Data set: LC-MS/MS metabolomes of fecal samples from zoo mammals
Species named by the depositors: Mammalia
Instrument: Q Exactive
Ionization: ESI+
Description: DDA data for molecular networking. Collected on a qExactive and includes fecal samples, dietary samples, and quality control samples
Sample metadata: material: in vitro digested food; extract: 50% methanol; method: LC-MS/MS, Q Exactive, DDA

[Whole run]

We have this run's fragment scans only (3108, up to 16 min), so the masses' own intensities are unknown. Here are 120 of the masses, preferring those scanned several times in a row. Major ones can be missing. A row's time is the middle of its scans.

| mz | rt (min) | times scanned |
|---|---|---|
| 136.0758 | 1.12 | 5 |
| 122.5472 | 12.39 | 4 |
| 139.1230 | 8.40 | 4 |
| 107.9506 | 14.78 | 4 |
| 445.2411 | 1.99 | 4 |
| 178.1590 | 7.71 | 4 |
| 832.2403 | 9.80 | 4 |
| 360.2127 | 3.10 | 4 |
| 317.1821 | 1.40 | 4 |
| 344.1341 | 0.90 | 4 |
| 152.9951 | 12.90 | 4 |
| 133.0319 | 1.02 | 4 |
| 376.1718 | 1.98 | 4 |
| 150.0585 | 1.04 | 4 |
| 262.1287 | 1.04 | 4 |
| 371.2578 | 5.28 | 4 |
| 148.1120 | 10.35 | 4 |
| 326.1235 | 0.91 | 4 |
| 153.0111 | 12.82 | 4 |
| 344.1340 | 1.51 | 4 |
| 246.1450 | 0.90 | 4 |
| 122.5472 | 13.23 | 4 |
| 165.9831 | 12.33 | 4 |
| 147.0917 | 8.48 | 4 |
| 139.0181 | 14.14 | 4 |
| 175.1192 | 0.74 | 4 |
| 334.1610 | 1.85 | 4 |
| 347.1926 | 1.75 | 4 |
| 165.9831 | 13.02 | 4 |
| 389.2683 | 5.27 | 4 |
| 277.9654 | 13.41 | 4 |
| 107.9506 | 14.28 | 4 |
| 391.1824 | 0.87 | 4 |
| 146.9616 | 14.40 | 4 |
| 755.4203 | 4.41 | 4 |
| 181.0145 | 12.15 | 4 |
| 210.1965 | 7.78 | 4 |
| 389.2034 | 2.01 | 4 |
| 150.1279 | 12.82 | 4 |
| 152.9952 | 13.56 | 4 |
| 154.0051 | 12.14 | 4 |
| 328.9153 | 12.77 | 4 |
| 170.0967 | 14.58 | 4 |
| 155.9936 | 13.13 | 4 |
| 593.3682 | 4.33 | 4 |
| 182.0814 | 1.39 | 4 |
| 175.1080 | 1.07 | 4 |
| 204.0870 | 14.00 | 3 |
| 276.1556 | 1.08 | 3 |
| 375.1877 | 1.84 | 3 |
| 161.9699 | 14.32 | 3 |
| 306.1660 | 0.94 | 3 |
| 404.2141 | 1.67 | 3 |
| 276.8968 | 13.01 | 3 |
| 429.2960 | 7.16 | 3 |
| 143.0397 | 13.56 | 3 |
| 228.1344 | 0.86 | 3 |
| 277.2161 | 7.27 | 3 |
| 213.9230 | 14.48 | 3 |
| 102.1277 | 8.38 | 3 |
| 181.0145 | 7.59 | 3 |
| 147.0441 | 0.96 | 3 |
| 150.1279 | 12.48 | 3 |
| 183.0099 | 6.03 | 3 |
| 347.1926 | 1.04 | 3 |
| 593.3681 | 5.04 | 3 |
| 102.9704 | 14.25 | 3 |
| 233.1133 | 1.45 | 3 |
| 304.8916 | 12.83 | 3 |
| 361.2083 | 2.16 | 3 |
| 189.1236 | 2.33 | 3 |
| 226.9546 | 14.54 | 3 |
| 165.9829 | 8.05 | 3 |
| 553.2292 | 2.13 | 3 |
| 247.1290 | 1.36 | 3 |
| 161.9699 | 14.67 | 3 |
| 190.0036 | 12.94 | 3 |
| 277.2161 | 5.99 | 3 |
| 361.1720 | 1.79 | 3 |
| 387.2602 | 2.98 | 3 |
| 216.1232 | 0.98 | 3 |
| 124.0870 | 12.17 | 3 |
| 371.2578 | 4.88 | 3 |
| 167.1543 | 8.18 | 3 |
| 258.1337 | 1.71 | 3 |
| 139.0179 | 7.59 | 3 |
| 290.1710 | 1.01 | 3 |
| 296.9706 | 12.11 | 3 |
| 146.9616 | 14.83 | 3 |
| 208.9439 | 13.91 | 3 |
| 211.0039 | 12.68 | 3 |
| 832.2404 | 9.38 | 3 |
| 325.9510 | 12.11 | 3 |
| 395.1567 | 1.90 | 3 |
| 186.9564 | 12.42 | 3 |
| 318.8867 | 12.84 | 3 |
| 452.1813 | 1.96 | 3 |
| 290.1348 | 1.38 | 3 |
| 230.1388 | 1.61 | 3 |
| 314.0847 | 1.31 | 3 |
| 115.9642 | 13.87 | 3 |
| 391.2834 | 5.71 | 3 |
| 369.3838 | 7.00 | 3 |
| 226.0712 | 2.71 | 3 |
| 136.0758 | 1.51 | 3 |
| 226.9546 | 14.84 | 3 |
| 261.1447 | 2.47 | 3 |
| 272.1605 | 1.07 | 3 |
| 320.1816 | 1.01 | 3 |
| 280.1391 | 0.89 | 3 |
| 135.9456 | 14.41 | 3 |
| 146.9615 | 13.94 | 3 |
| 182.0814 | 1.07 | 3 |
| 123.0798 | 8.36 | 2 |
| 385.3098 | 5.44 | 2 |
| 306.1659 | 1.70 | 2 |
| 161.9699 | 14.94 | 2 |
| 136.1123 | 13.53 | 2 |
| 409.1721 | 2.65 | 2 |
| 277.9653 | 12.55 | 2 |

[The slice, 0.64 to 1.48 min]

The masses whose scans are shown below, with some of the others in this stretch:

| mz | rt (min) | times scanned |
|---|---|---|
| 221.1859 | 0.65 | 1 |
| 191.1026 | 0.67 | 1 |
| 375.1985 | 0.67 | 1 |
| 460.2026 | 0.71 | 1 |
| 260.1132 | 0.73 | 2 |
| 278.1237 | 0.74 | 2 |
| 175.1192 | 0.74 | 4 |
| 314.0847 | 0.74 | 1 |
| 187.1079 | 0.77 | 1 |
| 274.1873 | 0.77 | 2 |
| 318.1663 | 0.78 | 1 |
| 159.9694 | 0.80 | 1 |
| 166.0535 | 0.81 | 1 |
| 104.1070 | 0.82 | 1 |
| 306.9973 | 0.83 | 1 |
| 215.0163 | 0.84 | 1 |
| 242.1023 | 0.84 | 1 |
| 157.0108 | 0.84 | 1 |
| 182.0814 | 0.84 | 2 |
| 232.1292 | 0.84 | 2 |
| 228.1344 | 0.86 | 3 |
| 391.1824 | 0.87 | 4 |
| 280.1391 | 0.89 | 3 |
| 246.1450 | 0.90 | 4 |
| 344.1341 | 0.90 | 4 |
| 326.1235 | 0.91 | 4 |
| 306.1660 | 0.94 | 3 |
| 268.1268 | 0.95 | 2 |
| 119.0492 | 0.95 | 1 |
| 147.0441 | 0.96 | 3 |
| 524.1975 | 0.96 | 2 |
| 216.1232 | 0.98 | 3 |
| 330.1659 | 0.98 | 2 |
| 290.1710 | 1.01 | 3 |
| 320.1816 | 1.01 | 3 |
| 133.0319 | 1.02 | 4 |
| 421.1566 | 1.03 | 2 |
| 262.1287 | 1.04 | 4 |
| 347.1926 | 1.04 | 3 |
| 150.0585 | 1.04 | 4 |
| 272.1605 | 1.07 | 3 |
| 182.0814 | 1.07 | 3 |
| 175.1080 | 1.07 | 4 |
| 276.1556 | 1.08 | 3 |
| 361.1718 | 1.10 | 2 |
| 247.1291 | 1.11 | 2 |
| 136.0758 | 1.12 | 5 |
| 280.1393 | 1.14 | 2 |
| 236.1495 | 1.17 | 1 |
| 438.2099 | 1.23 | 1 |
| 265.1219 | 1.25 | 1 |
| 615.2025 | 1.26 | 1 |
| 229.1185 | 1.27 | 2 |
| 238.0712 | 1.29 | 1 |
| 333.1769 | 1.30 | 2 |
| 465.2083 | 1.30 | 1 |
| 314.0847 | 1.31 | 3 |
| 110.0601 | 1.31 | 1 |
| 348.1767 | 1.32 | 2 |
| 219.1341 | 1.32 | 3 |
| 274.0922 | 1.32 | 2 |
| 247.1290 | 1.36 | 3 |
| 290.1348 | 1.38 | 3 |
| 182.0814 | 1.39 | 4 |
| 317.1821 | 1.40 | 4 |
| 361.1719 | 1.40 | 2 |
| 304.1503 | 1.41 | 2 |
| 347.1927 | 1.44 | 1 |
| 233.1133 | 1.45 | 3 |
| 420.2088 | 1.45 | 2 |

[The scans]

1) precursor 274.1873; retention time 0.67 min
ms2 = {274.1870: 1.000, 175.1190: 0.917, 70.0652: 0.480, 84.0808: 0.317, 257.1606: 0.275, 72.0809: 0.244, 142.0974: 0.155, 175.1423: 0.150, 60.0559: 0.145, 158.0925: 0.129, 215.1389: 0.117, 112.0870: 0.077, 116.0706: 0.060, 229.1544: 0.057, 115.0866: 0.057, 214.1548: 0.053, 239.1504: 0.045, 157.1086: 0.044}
Ion C11H24N5O3+, likely [M+H]+ of C11H23N5O3; structure open. Likely class: Carboxylic acids and derivatives.
Peak assignments:
m/z 274.1870 C11H24N5O3+ (precursor)
m/z 257.1606 C11H21N4O3+
m/z 239.1504 C11H19N4O2+
m/z 215.1389 C10H19N2O3+
m/z 214.1548 C10H20N3O2+
m/z 175.1190 C6H15N4O2+
m/z 158.0925 C6H12N3O2+
m/z 157.1086 C6H13N4O+
m/z 142.0974 C6H12N3O+
m/z 116.0706 C5H10NO2+
m/z 115.0866 C5H11N2O+
m/z 112.0870 C5H10N3+
m/z 84.0808 C5H10N+
m/z 72.0809 C4H10N+
m/z 70.0652 C4H8N+

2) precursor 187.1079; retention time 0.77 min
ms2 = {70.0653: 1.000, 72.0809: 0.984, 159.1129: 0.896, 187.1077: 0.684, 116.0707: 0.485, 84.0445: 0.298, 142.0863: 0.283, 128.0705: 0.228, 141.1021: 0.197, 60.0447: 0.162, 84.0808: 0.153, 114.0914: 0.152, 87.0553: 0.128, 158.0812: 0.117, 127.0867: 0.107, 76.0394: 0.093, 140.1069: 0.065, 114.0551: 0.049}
Composition C8H15N2O3+; not identified further. Likely class: Carboxylic acids and derivatives.
Peak assignments:
m/z 187.1077 C8H15N2O3+ (precursor)
m/z 159.1129 C7H15N2O2+
m/z 158.0812 C7H12NO3+
m/z 142.0863 C7H12NO2+
m/z 141.1021 C7H13N2O+
m/z 128.0705 C6H10NO2+
m/z 127.0867 C6H11N2O+
m/z 116.0707 C5H10NO2+
m/z 114.0914 C6H12NO+
m/z 114.0551 C5H8NO2+
m/z 87.0553 C3H7N2O+
m/z 84.0808 C5H10N+
m/z 84.0445 C4H6NO+
m/z 76.0394 C2H6NO2+
m/z 72.0809 C4H10N+
m/z 70.0653 C4H8N+
m/z 60.0447 C2H6NO+

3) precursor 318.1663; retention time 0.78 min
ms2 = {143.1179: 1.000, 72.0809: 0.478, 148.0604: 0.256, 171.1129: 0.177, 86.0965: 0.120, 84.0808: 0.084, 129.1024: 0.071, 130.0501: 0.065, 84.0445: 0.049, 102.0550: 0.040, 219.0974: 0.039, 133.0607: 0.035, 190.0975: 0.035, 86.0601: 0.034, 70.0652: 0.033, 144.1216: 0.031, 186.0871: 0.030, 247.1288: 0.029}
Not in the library, but it fragments like Leu-Glu (CC(C)CC(N)C(=O)NC(CCC(=O)O)C(=O)O) offset by +57.0215 = +C2H3NO. Formula C13H23N3O6, [M+H]+. The formula is firmer than the structure.
Peak assignments:
m/z 219.0974 C8H15N2O5+
m/z 171.1129 C8H15N2O2+
m/z 148.0604 C5H10NO4+
m/z 143.1179 C7H15N2O+
m/z 130.0501 C5H8NO3+
m/z 129.1024 C6H13N2O+
m/z 102.0550 C4H8NO2+
m/z 86.0965 C5H12N+
m/z 84.0808 C5H10N+
m/z 84.0445 C4H6NO+
m/z 72.0809 C4H10N+
m/z 70.0652 C4H8N+

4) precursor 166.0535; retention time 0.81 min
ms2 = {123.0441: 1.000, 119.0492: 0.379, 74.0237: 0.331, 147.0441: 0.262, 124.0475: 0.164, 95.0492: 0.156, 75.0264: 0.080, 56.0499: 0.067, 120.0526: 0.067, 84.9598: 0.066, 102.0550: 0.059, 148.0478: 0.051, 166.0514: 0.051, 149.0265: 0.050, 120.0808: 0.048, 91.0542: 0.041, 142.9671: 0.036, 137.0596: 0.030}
[M+H]+ of C5H11NO3S, probably Methionine sulfoxide, C[S+]([O-])CCC(N)C(=O)O. Some main peaks are unassigned, so the spectrum may be mixed.

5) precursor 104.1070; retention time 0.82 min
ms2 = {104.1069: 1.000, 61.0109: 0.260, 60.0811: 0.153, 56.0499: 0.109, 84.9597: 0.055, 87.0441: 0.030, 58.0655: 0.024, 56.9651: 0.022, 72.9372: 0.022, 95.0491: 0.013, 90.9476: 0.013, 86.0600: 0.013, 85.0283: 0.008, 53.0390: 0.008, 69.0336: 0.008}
Composition C5H14NO+; not identified further.

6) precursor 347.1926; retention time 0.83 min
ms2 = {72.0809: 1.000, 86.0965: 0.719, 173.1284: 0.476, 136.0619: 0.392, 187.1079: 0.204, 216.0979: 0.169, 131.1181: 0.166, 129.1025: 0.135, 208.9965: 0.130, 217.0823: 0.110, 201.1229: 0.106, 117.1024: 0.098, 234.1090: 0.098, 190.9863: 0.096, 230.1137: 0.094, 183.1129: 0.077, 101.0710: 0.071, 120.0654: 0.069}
Ion C14H27N4O6+, likely [M+H]+ of C14H26N4O6; structure open.
Chance of each structure for C14H26N4O6 [M+H]+:
Leu-Gln-Ser, CC(C)CC(N)C(=O)NC(CCC(N)=O)C(=O)NC(CO)C(=O)O (0.10)
Ile-Gln-Ser, CCC(C)C(N)C(=O)NC(CCC(N)=O)C(=O)NC(CO)C(=O)O (0.04)
none of these (0.86)
Peak assignments:
m/z 234.1090 C8H16N3O5+
m/z 230.1137 C9H16N3O4+
m/z 217.0823 C8H13N2O5+
m/z 216.0979 C8H14N3O4+
m/z 201.1229 C9H17N2O3+
m/z 187.1079 C8H15N2O3+
m/z 183.1129 C9H15N2O2+
m/z 173.1284 C8H17N2O2+
m/z 131.1181 C6H15N2O+
m/z 129.1025 C6H13N2O+
m/z 120.0654 C4H10NO3+
m/z 117.1024 C5H13N2O+
m/z 101.0710 C4H9N2O+
m/z 86.0965 C5H12N+
m/z 72.0809 C4H10N+

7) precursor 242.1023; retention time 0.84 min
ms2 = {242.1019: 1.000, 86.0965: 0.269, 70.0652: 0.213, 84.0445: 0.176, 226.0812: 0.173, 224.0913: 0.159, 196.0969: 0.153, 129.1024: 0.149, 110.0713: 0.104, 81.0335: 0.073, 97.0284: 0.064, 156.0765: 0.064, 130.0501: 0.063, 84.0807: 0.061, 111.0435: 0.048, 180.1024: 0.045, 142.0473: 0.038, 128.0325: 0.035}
Ion formula probably C11H16NO5+. Likely class: Carboxylic acids and derivatives.
Peak assignments:
m/z 242.1019 C11H16NO5+ (precursor)
m/z 224.0913 C11H14NO4+
m/z 196.0969 C10H14NO3+
m/z 180.1024 C10H14NO2+
m/z 130.0501 C5H8NO3+
m/z 111.0435 C6H7O2+
m/z 97.0284 C5H5O2+
m/z 86.0965 C5H12N+
m/z 84.0807 C5H10N+
m/z 84.0445 C4H6NO+
m/z 81.0335 C5H5O+
m/z 70.0652 C4H8N+

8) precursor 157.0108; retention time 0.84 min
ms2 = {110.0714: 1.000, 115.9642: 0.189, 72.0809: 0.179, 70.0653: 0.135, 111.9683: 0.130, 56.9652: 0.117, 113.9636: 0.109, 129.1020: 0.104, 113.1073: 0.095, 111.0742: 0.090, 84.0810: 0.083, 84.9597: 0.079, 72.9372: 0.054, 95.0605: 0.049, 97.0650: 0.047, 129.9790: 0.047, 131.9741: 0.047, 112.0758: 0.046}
Unknown.

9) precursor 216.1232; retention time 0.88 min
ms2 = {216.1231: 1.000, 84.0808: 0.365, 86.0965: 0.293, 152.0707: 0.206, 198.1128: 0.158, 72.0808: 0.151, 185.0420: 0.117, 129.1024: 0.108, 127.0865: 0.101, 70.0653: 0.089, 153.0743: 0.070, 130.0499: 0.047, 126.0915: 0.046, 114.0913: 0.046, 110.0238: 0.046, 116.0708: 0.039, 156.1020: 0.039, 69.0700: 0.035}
Composition C10H18NO4+; not identified further.
Peak assignments:
m/z 216.1231 C10H18NO4+ (precursor)
m/z 198.1128 C10H16NO3+
m/z 156.1020 C8H14NO2+
m/z 152.0707 C8H10NO2+
m/z 130.0499 C5H8NO3+
m/z 126.0915 C7H12NO+
m/z 116.0708 C5H10NO2+
m/z 114.0913 C6H12NO+
m/z 110.0238 C5H4NO2+
m/z 86.0965 C5H12N+
m/z 84.0808 C5H10N+
m/z 72.0808 C4H10N+
m/z 70.0653 C4H8N+
m/z 69.0700 C5H9+

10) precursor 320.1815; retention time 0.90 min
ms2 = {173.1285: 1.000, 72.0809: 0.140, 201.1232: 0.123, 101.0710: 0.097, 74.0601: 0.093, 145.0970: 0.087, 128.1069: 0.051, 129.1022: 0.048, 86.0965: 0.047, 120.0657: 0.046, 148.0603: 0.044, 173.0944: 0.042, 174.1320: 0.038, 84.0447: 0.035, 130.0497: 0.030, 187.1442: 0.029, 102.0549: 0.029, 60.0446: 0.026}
Ion C13H26N3O6+, likely [M+H]+ of C13H25N3O6; structure open. Likely class: Polypeptides.
Chance of each structure for C13H25N3O6 [M+H]+:
Thr-Val-Thr, CC(C)C(NC(=O)C(N)C(C)O)C(=O)NC(C(=O)O)C(C)O (0.46)
none of these (0.54)
Peak assignments:
m/z 201.1232 C9H17N2O3+
m/z 173.1285 C8H17N2O2+
m/z 148.0603 C5H10NO4+
m/z 145.0970 C6H13N2O2+
m/z 129.1022 C6H13N2O+
m/z 128.1069 C7H14NO+
m/z 120.0657 C4H10NO3+
m/z 101.0710 C4H9N2O+
m/z 86.0965 C5H12N+
m/z 74.0601 C3H8NO+
m/z 72.0809 C4H10N+

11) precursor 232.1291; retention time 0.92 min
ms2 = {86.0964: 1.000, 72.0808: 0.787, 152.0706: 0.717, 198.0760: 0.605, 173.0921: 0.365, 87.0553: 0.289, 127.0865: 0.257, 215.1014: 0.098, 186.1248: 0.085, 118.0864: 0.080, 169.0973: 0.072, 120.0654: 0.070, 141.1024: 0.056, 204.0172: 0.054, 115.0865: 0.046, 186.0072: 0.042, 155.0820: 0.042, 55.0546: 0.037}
Ion C9H18N3O4+, likely [M+H]+ of C9H17N3O4; structure open. Likely class: Carboxylic acids and derivatives.
Chance of each structure for C9H17N3O4 [M+H]+:
Asn-Val, CC(C)C(NC(=O)C(N)CC(N)=O)C(=O)O (0.32)
none of these (0.68)
Peak assignments:
m/z 173.0921 C7H13N2O3+
m/z 169.0973 C8H13N2O2+
m/z 155.0820 C7H11N2O2+
m/z 152.0706 C8H10NO2+
m/z 141.1024 C7H13N2O+
m/z 127.0865 C6H11N2O+
m/z 120.0654 C4H10NO3+
m/z 118.0864 C5H12NO2+
m/z 115.0865 C5H11N2O+
m/z 87.0553 C3H7N2O+
m/z 86.0964 C5H12N+
m/z 72.0808 C4H10N+

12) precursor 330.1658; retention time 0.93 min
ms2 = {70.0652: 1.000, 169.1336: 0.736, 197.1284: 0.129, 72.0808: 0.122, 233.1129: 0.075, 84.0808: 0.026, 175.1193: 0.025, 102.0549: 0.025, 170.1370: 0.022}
Likely Pro-Val-Asp, CC(C)C(NC(=O)C1CCCN1)C(=O)NC(CC(=O)O)C(=O)O or a close isomer (C14H23N3O6, [M+H]+).
Peak assignments:
m/z 233.1129 C9H17N2O5+
m/z 197.1284 C10H17N2O2+
m/z 169.1336 C9H17N2O+
m/z 72.0808 C4H10N+
m/z 70.0652 C4H8N+

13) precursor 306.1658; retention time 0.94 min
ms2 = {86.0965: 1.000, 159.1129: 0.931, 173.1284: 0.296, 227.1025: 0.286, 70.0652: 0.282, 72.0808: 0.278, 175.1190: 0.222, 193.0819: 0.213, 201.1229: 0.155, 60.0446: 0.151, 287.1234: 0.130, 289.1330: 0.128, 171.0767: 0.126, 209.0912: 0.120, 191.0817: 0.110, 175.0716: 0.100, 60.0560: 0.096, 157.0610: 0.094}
Ion C12H24N3O6+, likely [M+H]+ of C12H23N3O6; structure open. Likely class: Polypeptides.
Chance of each structure for C12H23N3O6 [M+H]+:
Leu-Ser-Ser, CC(C)CC(N)C(=O)NC(CO)C(=O)NC(CO)C(=O)O (0.39)
Ile-Ser-Ser, CCC(C)C(N)C(=O)NC(CO)C(=O)NC(CO)C(=O)O (0.08)
none of these (0.53)
Peak assignments:
m/z 227.1025 C10H15N2O4+
m/z 209.0912 C10H13N2O3+
m/z 201.1229 C9H17N2O3+
m/z 193.0819 C6H13N2O5+
m/z 191.0817 C10H11N2O2+
m/z 175.0716 C6H11N2O4+
m/z 173.1284 C8H17N2O2+
m/z 171.0767 C7H11N2O3+
m/z 159.1129 C7H15N2O2+
m/z 157.0610 C6H9N2O3+
m/z 86.0965 C5H12N+
m/z 72.0808 C4H10N+
m/z 70.0652 C4H8N+
m/z 60.0446 C2H6NO+

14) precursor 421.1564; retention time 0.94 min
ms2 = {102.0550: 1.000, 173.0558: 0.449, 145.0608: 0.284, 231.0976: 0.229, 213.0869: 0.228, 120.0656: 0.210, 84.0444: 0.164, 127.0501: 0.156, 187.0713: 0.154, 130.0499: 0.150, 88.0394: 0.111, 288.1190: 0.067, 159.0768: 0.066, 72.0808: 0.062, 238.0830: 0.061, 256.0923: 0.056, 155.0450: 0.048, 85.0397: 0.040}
Ion C15H25N4O10+, likely [M+H]+ of C15H24N4O10; structure open. Likely class: Polypeptides.
Chance of each structure for C15H24N4O10 [M+H]+:
CC(O)C(NC(=O)C(CCC(=O)O)NC(=O)CNC(=O)C(N)CC(=O)O)C(=O)O (in silico) (0.17)
none of these (0.83)
Peak assignments:
m/z 288.1190 C11H18N3O6+
m/z 256.0923 C10H14N3O5+
m/z 238.0830 C10H12N3O4+
m/z 231.0976 C9H15N2O5+
m/z 213.0869 C9H13N2O4+
m/z 187.0713 C7H11N2O4+
m/z 173.0558 C6H9N2O4+
m/z 159.0768 C6H11N2O3+
m/z 155.0450 C6H7N2O3+
m/z 145.0608 C5H9N2O3+
m/z 130.0499 C5H8NO3+
m/z 127.0501 C5H7N2O2+
m/z 120.0656 C4H10NO3+
m/z 102.0550 C4H8NO2+
m/z 88.0394 C3H6NO2+
m/z 84.0444 C4H6NO+
m/z 72.0808 C4H10N+

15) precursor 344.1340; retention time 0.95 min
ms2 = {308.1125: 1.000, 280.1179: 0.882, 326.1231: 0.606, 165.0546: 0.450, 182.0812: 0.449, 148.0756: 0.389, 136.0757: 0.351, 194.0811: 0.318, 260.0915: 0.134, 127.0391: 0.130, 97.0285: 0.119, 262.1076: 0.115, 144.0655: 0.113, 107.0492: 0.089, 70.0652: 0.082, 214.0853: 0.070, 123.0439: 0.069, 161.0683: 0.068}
Ion C15H22NO8+, likely [M+H]+ of C15H21NO8; structure open. Likely class: Carboxylic acids and derivatives.
Chance of each structure for C15H21NO8 [M+H]+:
N-(1-deoxy-fructopyranos-1-yl)-tyrosine betaine, O=C(O)C(Cc1ccc(O)cc1)NCC1(O)OCC(O)C(O)C1O (0.18)
N-Fructosyl tyrosine, O=C(O)C(Cc1ccc(O)cc1)NCC1(O)OC(CO)C(O)C1O (0.17)
O=C(O)C(Cc1ccc(O)cc1)NCC(=O)C(O)C(O)C(O)CO (0.03)
none of these (0.62)
Peak assignments:
m/z 326.1231 C15H20NO7+
m/z 308.1125 C15H18NO6+
m/z 280.1179 C14H18NO5+
m/z 262.1076 C14H16NO4+
m/z 260.0915 C14H14NO4+
m/z 214.0853 C13H12NO2+
m/z 194.0811 C10H12NO3+
m/z 182.0812 C9H12NO3+
m/z 165.0546 C9H9O3+
m/z 148.0756 C9H10NO+
m/z 144.0655 C6H10NO3+
m/z 136.0757 C8H10NO+
m/z 127.0391 C6H7O3+
m/z 123.0439 C7H7O2+
m/z 107.0492 C7H7O+
m/z 97.0285 C5H5O2+
m/z 70.0652 C4H8N+

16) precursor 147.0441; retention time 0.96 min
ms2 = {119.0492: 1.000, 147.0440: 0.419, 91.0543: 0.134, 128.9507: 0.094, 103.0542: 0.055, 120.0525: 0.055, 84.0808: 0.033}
Composition C9H7O2+; not identified further. May be an in-source fragment.
Peak assignments:
m/z 147.0440 C9H7O2+ (precursor)
m/z 119.0492 C8H7O+
m/z 103.0542 C8H7+
m/z 91.0543 C7H7+

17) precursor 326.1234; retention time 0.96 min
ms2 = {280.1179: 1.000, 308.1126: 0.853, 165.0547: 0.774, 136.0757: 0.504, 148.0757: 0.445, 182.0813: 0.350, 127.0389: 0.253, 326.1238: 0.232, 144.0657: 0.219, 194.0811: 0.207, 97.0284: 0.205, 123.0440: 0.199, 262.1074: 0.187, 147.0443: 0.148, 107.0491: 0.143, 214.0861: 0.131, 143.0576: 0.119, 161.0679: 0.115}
Appears at about the same time as scan 15, and the two masses fit one molecule, C15H21NO8, as [M+H]+ there and [M+H-H2O]+ here. So this ion is probably C15H20NO7+.
Peak assignments:
m/z 326.1238 C15H20NO7+ (precursor)
m/z 308.1126 C15H18NO6+
m/z 280.1179 C14H18NO5+
m/z 262.1074 C14H16NO4+
m/z 214.0861 C13H12NO2+
m/z 194.0811 C10H12NO3+
m/z 182.0813 C9H12NO3+
m/z 165.0547 C9H9O3+
m/z 148.0757 C9H10NO+
m/z 147.0443 C9H7O2+
m/z 144.0657 C6H10NO3+
m/z 136.0757 C8H10NO+
m/z 127.0389 C6H7O3+
m/z 123.0440 C7H7O2+
m/z 107.0491 C7H7O+
m/z 97.0284 C5H5O2+

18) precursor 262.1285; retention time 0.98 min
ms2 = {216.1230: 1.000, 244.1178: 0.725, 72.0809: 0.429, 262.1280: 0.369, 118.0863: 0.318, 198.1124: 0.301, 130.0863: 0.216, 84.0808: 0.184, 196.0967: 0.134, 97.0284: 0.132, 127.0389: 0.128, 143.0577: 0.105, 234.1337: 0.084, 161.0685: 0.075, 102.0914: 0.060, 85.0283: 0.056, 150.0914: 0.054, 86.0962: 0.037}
Composition C11H20NO6+; not identified further. Likely class: Carboxylic acids and derivatives.
Peak assignments:
m/z 262.1280 C11H20NO6+ (precursor)
m/z 244.1178 C11H18NO5+
m/z 234.1337 C10H20NO5+
m/z 216.1230 C10H18NO4+
m/z 198.1124 C10H16NO3+
m/z 196.0967 C10H14NO3+
m/z 150.0914 C9H12NO+
m/z 130.0863 C6H12NO2+
m/z 127.0389 C6H7O3+
m/z 118.0863 C5H12NO2+
m/z 102.0914 C5H12NO+
m/z 97.0284 C5H5O2+
m/z 85.0283 C4H5O2+
m/z 84.0808 C5H10N+
m/z 72.0809 C4H10N+

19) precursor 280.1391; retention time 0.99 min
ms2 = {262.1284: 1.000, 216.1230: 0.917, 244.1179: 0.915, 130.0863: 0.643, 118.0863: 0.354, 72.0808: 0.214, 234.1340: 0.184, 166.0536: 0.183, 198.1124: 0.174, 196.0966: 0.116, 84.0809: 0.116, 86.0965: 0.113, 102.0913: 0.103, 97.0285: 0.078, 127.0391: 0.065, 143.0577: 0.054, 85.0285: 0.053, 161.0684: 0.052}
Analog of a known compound (CC(C)(C)C(N)C(=O)OCC(=O)C(O)C(O)C(O)CO); mass difference -14.0157, -CH2. Ion C11H22NO7+, neutral C11H21NO7. The scaffold is a hypothesis.
Peak assignments:
m/z 262.1284 C11H20NO6+
m/z 244.1179 C11H18NO5+
m/z 234.1340 C10H20NO5+
m/z 216.1230 C10H18NO4+
m/z 198.1124 C10H16NO3+
m/z 196.0966 C10H14NO3+
m/z 130.0863 C6H12NO2+
m/z 118.0863 C5H12NO2+
m/z 102.0913 C5H12NO+
m/z 97.0285 C5H5O2+
m/z 86.0965 C5H12N+
m/z 85.0285 C4H5O2+
m/z 84.0809 C5H10N+
m/z 72.0808 C4H10N+

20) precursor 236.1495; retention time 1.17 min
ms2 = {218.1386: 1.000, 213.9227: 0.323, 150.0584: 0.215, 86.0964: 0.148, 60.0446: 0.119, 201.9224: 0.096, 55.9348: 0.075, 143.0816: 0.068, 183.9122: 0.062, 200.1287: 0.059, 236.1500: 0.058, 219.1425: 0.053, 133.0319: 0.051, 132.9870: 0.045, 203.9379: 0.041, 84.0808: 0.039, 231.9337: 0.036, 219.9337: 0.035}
Ion C10H22NO5+, likely [M+H]+ of C10H21NO5; structure open.
Peak assignments:
m/z 236.1500 C10H22NO5+ (precursor)
m/z 218.1386 C10H20NO4+
m/z 200.1287 C10H18NO3+
m/z 86.0964 C5H12N+
m/z 60.0446 C2H6NO+

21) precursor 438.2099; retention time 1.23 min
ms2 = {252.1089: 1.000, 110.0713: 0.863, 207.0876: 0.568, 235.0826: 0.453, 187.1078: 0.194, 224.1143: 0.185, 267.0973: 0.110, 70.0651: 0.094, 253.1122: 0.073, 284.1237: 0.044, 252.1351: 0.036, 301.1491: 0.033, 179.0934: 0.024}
Ion C18H28N7O6+, likely [M+H]+ of C18H27N7O6; structure open. Likely class: Polypeptides.
Chance of each structure for C18H27N7O6 [M+H]+:
CC(NC(=O)C1CCCN1C(=O)C(CC(N)=O)NC(=O)C(N)Cc1cnc[nH]1)C(=O)O (in silico) (0.22)
none of these (0.78)
Peak assignments:
m/z 284.1237 C12H18N3O5+
m/z 267.0973 C12H15N2O5+
m/z 252.1089 C10H14N5O3+
m/z 235.0826 C10H11N4O3+
m/z 224.1143 C9H14N5O2+
m/z 207.0876 C9H11N4O2+
m/z 187.1078 C8H15N2O3+
m/z 110.0713 C5H8N3+
m/z 70.0651 C4H8N+

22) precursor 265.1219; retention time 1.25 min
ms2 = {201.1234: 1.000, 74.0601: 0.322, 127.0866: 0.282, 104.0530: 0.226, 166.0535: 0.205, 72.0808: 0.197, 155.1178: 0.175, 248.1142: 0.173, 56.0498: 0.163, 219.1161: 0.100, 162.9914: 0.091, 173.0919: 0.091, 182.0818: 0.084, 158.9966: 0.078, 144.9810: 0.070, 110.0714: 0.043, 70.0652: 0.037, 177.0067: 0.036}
Ion C10H21N2O4S+, likely [M+H]+ of C10H20N2O4S; structure open. Likely class: Carboxylic acids and derivatives.
Chance of each structure for C10H20N2O4S [M+H]+:
CC(C)C(NC(=O)C(N)CCS(C)=O)C(=O)O (in silico) (0.08)
CC(C)C(N)C(=O)NC(CC[S+](C)[O-])C(=O)O (0.03)
none of these (0.89)
Peak assignments:
m/z 219.1161 C9H19N2O2S+
m/z 201.1234 C9H17N2O3+
m/z 182.0818 C9H12NO3+
m/z 173.0919 C7H13N2O3+
m/z 166.0535 C5H12NO3S+
m/z 155.1178 C8H15N2O+
m/z 127.0866 C6H11N2O+
m/z 104.0530 C4H10NS+
m/z 74.0601 C3H8NO+
m/z 72.0808 C4H10N+
m/z 56.0498 C3H6N+

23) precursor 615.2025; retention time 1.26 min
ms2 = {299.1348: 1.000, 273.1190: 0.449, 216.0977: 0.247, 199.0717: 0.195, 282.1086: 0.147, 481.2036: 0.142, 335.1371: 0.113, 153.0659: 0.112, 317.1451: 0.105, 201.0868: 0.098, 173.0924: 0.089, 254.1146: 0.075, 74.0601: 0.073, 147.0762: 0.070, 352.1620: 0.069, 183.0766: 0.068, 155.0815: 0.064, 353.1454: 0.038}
Ion C20H36N6O14P+, likely [M+H]+ of C20H35N6O14P; structure open. Likely class: Carboxylic acids and derivatives.
Chance of each structure for C20H35N6O14P [M+H]+:
CC(NC(=O)C(N)CCC(=O)O)C(=O)NC(C(=O)NC(COP(=O)(O)O)C(=O)NC(CCC(N)=O)C(=O)O)C(C)O (in silico) (0.15)
none of these (0.85)
Peak assignments:
m/z 299.1348 C12H19N4O5+
m/z 282.1086 C12H16N3O5+
m/z 273.1190 C10H17N4O5+
m/z 254.1146 C9H21NO5P+
m/z 216.0977 C8H14N3O4+
m/z 199.0717 C8H11N2O4+
m/z 183.0766 C8H11N2O3+
m/z 173.0924 C7H13N2O3+
m/z 155.0815 C7H11N2O2+
m/z 153.0659 C7H9N2O2+
m/z 147.0762 C5H11N2O3+
m/z 74.0601 C3H8NO+

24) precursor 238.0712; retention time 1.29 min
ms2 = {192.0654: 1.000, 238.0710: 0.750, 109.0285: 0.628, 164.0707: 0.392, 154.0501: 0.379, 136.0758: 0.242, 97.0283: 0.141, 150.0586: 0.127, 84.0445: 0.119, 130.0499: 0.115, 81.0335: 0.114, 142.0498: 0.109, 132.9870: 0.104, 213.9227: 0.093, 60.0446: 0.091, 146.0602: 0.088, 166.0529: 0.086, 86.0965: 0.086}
Composition C11H12NO5+; not identified further. Likely class: Carboxylic acids and derivatives.
Peak assignments:
m/z 238.0710 C11H12NO5+ (precursor)
m/z 192.0654 C10H10NO3+
m/z 164.0707 C9H10NO2+
m/z 154.0501 C7H8NO3+
m/z 146.0602 C9H8NO+
m/z 142.0498 C6H8NO3+
m/z 136.0758 C8H10NO+
m/z 130.0499 C5H8NO3+
m/z 109.0285 C6H5O2+
m/z 97.0283 C5H5O2+
m/z 84.0445 C4H6NO+
m/z 81.0335 C5H5O+
m/z 60.0446 C2H6NO+

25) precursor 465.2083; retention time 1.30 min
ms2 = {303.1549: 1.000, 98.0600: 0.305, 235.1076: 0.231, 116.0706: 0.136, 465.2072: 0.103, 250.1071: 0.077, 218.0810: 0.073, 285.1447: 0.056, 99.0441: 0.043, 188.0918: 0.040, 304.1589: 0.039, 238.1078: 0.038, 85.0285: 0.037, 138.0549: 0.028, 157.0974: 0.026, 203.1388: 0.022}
Tentatively COC1=C(NC(CCC(N)=O)COC2OC(CO)C(O)C(O)C2O)CC(O)(CO)CC1=O or a related isomer (C19H32N2O11, [M+H]+).
Chance of each structure for C19H32N2O11 [M+H]+:
COC1=C(NC(CCC(N)=O)COC2OC(CO)C(O)C(O)C2O)CC(O)(CO)CC1=O (0.26)
COC1=C(NC(CCC(N)=O)COC2C(CO)OC(O)C(O)C2O)CC(O)(CO)CC1=O (0.13)
none of these (0.61)
Peak assignments:
m/z 465.2072 C19H33N2O11+ (precursor)
m/z 303.1549 C13H23N2O6+
m/z 285.1447 C13H21N2O5+
m/z 250.1071 C13H16NO4+
m/z 235.1076 C12H15N2O3+
m/z 218.0810 C12H12NO3+
m/z 116.0706 C5H10NO2+
m/z 99.0441 C5H7O2+
m/z 98.0600 C5H8NO+

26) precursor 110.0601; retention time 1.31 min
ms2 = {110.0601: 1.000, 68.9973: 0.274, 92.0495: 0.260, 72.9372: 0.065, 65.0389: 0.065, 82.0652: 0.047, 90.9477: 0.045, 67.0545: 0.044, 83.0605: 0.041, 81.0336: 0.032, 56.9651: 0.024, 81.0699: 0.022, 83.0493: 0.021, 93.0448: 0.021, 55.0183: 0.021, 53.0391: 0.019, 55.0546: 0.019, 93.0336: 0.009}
Ion C6H8NO+, likely [M+H]+ of C6H7NO; structure open.
Peak assignments:
m/z 110.0601 C6H8NO+ (precursor)
m/z 92.0495 C6H6N+
m/z 83.0493 C5H7O+
m/z 82.0652 C5H8N+
m/z 81.0336 C5H5O+
m/z 67.0545 C5H7+
m/z 65.0389 C5H5+
m/z 55.0546 C4H7+
m/z 55.0183 C3H3O+
m/z 53.0391 C4H5+

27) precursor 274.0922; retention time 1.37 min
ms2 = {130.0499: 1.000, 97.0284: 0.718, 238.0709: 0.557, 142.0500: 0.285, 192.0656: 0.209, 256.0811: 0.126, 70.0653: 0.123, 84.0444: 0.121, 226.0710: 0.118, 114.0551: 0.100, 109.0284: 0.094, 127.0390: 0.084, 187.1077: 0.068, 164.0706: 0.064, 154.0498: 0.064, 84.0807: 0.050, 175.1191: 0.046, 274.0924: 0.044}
Composition C11H16NO7+; not identified further. Likely class: Carboxylic acids and derivatives.
Chance of each structure for C11H17NO8 [M+H-H2O]+:
N-Fructosyl pyroglutamate, O=C(O)C1CCC(=O)N1CC1(O)OC(CO)C(O)C1O (0.12)
O=C(O)C1CCC(=O)N1CC1(O)OCC(O)C(O)C1O (0.07)
O=C(CN1C(=O)CCC1C(=O)O)C(O)C(O)C(O)CO (0.04)
none of these (0.77)
Peak assignments:
m/z 274.0924 C11H16NO7+ (precursor)
m/z 256.0811 C11H14NO6+
m/z 238.0709 C11H12NO5+
m/z 226.0710 C10H12NO5+
m/z 192.0656 C10H10NO3+
m/z 164.0706 C9H10NO2+
m/z 154.0498 C7H8NO3+
m/z 142.0500 C6H8NO3+
m/z 130.0499 C5H8NO3+
m/z 127.0390 C6H7O3+
m/z 114.0551 C5H8NO2+
m/z 109.0284 C6H5O2+
m/z 97.0284 C5H5O2+
m/z 84.0807 C5H10N+
m/z 84.0444 C4H6NO+
m/z 70.0653 C4H8N+

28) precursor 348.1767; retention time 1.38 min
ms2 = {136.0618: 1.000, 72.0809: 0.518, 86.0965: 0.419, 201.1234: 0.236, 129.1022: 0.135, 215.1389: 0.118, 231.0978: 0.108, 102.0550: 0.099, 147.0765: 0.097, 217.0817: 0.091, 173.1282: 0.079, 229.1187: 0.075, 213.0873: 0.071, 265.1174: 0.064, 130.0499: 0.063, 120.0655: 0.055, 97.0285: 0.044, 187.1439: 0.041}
Ion C14H26N3O7+, likely [M+H]+ of C14H25N3O7; structure open. Likely class: Polypeptides.
Peak assignments:
m/z 265.1174 C13H17N2O4+
m/z 231.0978 C9H15N2O5+
m/z 229.1187 C10H17N2O4+
m/z 217.0817 C8H13N2O5+
m/z 215.1389 C10H19N2O3+
m/z 213.0873 C9H13N2O4+
m/z 201.1234 C9H17N2O3+
m/z 187.1439 C9H19N2O2+
m/z 173.1282 C8H17N2O2+
m/z 147.0765 C5H11N2O3+
m/z 130.0499 C5H8NO3+
m/z 129.1022 C6H13N2O+
m/z 120.0655 C4H10NO3+
m/z 102.0550 C4H8NO2+
m/z 97.0285 C5H5O2+
m/z 86.0965 C5H12N+
m/z 72.0809 C4H10N+

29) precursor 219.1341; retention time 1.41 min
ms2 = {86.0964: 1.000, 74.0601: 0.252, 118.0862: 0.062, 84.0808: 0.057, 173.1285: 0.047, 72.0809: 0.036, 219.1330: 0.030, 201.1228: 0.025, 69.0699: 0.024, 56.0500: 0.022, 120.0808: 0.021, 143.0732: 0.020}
Level 3: related to the [M+H]+ ion of gamma-Glutamyl-2-aminobutyric acid, CCC(NC(=O)CCC(N)C(=O)O)C(=O)O, with +H2 -O (-13.9793 Da). Ion C9H19N2O4+, neutral C9H18N2O4. Suggests a carbonyl reduced to CH2. The link is tentative.
Peak assignments:
m/z 219.1330 C9H19N2O4+ (precursor)
m/z 173.1285 C8H17N2O2+
m/z 118.0862 C5H12NO2+
m/z 86.0964 C5H12N+
m/z 84.0808 C5H10N+
m/z 74.0601 C3H8NO+
m/z 72.0809 C4H10N+
m/z 69.0699 C5H9+
m/z 56.0500 C3H6N+

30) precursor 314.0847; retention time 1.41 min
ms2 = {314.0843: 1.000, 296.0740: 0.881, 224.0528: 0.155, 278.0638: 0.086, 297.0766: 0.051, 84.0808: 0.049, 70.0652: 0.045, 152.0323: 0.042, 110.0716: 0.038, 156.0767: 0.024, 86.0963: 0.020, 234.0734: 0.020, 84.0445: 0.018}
Tentatively N-Fructosyl pyroglutamate, O=C(O)C1CCC(=O)N1CC1(O)OC(CO)C(O)C1O or a related isomer (C11H17NO8, [M+Na]+).
Chance of each structure for C11H17NO8 [M+Na]+:
N-Fructosyl pyroglutamate, O=C(O)C1CCC(=O)N1CC1(O)OC(CO)C(O)C1O (0.14)
O=C(O)C1CCC(=O)N1CC1(O)OCC(O)C(O)C1O (0.09)
none of these (0.77)
Peak assignments:
m/z 314.0843 C11H17NNaO8+ (precursor)
m/z 296.0740 C11H15NNaO7+
m/z 224.0528 C8H11NNaO5+
m/z 152.0323 C5H7NNaO3+
m/z 84.0808 C5H10N+
m/z 70.0652 C4H8N+

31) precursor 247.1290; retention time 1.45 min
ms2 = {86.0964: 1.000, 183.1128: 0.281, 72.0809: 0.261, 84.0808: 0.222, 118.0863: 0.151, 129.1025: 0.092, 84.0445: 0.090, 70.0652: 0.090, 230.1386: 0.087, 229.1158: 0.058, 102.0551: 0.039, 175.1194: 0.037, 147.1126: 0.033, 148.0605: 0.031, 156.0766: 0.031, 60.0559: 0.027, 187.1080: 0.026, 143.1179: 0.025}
Ion C10H19N2O5+, likely [M+H]+ of C10H18N2O5; structure open. Likely class: Carboxylic acids and derivatives.
Chance of each structure for C10H18N2O5 [M+H]+:
Ile-Asp, CCC(C)C(N)C(=O)NC(CC(=O)O)C(=O)O (0.13)
Leu-Asp, CC(C)CC(N)C(=O)NC(CC(=O)O)C(=O)O (0.11)
Asp-Ile, CCC(C)C(NC(=O)C(N)CC(=O)O)C(=O)O (0.07)
none of these (0.69)
Peak assignments:
m/z 183.1128 C9H15N2O2+
m/z 129.1025 C6H13N2O+
m/z 118.0863 C5H12NO2+
m/z 86.0964 C5H12N+
m/z 84.0808 C5H10N+
m/z 84.0445 C4H6NO+
m/z 72.0809 C4H10N+
m/z 70.0652 C4H8N+

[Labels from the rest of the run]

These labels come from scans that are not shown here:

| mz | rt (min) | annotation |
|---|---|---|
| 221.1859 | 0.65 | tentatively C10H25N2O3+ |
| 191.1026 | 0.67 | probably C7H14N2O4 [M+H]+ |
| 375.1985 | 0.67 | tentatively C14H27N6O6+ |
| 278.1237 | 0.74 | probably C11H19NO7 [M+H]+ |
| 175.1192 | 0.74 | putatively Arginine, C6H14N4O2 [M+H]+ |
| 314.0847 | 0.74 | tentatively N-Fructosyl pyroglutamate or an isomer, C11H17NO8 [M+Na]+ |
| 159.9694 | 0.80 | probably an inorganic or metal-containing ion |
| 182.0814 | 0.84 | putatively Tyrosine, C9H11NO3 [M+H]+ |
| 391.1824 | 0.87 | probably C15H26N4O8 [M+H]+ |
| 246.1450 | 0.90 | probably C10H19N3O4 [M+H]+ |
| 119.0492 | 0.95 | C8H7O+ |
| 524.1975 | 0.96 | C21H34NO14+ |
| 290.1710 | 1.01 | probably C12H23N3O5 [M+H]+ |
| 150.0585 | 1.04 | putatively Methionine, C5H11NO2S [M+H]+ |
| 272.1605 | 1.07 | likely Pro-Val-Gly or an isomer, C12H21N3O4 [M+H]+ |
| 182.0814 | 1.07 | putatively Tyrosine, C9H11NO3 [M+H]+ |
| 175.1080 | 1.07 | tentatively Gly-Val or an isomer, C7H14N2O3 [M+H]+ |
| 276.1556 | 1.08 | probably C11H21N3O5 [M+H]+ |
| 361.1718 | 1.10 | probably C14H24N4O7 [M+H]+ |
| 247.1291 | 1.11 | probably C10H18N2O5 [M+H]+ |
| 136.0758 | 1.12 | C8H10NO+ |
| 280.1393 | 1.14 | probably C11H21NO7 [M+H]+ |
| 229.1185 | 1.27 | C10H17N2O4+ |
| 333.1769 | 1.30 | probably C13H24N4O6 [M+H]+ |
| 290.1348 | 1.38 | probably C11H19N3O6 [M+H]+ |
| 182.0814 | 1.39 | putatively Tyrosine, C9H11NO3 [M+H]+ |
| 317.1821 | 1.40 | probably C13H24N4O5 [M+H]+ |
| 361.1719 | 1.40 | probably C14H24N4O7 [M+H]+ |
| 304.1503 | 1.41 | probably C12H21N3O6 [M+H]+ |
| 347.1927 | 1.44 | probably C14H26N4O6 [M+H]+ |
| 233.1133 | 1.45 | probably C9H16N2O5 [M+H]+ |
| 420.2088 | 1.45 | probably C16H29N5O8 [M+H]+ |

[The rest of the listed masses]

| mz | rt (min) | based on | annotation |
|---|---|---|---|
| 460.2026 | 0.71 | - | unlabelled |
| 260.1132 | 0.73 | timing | probably [M+H-H2O]+ of the molecule that gives 278.1237 (C11H19NO7) |
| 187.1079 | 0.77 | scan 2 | C8H15N2O3+ |
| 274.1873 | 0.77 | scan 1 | probably C11H23N5O3 [M+H]+ |
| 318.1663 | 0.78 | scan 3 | probably C13H23N3O6 [M+H]+ |
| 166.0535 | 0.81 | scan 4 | likely Methionine sulfoxide, C5H11NO3S [M+H]+ (the spectrum may be mixed) |
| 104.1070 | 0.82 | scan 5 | probably C5H14NO+ |
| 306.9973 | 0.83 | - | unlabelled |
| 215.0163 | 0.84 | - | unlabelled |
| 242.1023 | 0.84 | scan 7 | tentatively C11H16NO5+ |
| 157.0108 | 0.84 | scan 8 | unlabelled |
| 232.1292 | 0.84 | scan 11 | probably C9H17N3O4 [M+H]+ |
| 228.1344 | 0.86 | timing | probably [M+H-H2O]+ of the molecule that gives 246.1450 (C10H19N3O4) |
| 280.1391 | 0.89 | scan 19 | C11H22NO7+ |
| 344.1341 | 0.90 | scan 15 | probably C15H21NO8 [M+H]+ |
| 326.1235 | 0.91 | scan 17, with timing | probably [M+H-H2O]+ of the molecule that gives 344.1341 (C15H21NO8) |
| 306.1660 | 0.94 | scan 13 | probably C12H23N3O6 [M+H]+ |
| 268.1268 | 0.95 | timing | probably [M+Na]+ of the molecule that gives 246.1450 (C10H19N3O4) |
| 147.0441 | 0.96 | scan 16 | C9H7O2+ |
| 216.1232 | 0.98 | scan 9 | C10H18NO4+ |
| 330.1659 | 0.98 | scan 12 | likely Pro-Val-Asp or an isomer, C14H23N3O6 [M+H]+ |
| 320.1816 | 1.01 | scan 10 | probably C13H25N3O6 [M+H]+ |
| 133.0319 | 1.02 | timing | probably [M+H-NH3]+ of the molecule that gives 150.0585 (putatively Methionine) |
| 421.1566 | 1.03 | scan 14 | probably C15H24N4O10 [M+H]+ |
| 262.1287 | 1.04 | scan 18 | C11H20NO6+ |
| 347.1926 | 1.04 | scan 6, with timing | probably [M+NH4]+ of the molecule that gives 330.1659 (likely Pro-Val-Asp or an isomer) |
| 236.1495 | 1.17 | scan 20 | probably C10H21NO5 [M+H]+ |
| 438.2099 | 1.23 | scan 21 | probably C18H27N7O6 [M+H]+ |
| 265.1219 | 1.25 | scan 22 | probably C10H20N2O4S [M+H]+ |
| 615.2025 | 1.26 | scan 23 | probably C20H35N6O14P [M+H]+ |
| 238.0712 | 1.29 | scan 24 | C11H12NO5+ |
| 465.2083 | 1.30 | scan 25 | tentatively COC1=C(NC(CCC(N)=O)COC2OC(CO)C(O)C(O)C2O)CC(O)(CO)CC1=O or an isomer, C19H32N2O11 [M+H]+ |
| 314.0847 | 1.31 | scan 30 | tentatively N-Fructosyl pyroglutamate or an isomer, C11H17NO8 [M+Na]+ |
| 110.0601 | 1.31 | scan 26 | probably C6H7NO [M+H]+ |
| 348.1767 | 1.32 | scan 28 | probably C14H25N3O7 [M+H]+ |
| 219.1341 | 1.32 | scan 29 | probably C9H18N2O4 [M+H]+ |
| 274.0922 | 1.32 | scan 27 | C11H16NO7+ |
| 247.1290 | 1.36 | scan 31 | probably C10H18N2O5 [M+H]+ |

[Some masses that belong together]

- At 0.74 min, 2 masses probably come from one molecule, C11H19NO7: 278.1237 [M+H]+ and 260.1132 [M+H-H2O]+.
- At 0.90 min, 3 masses probably come from one molecule, C10H19N3O4: 246.1450 [M+H]+, 268.1268 [M+Na]+ and 228.1344 [M+H-H2O]+.
- At 0.90 min, 2 masses probably come from one molecule, C15H21NO8: 344.1341 [M+H]+ and 326.1235 [M+H-H2O]+.
- At 0.98 min, 2 masses probably come from one molecule, likely Pro-Val-Asp or an isomer (C14H23N3O6): 330.1659 [M+H]+ and 347.1926 [M+NH4]+.
- At 1.04 min, 2 masses probably come from one molecule, putatively Methionine (C5H11NO2S): 150.0585 [M+H]+ and 133.0319 [M+H-NH3]+.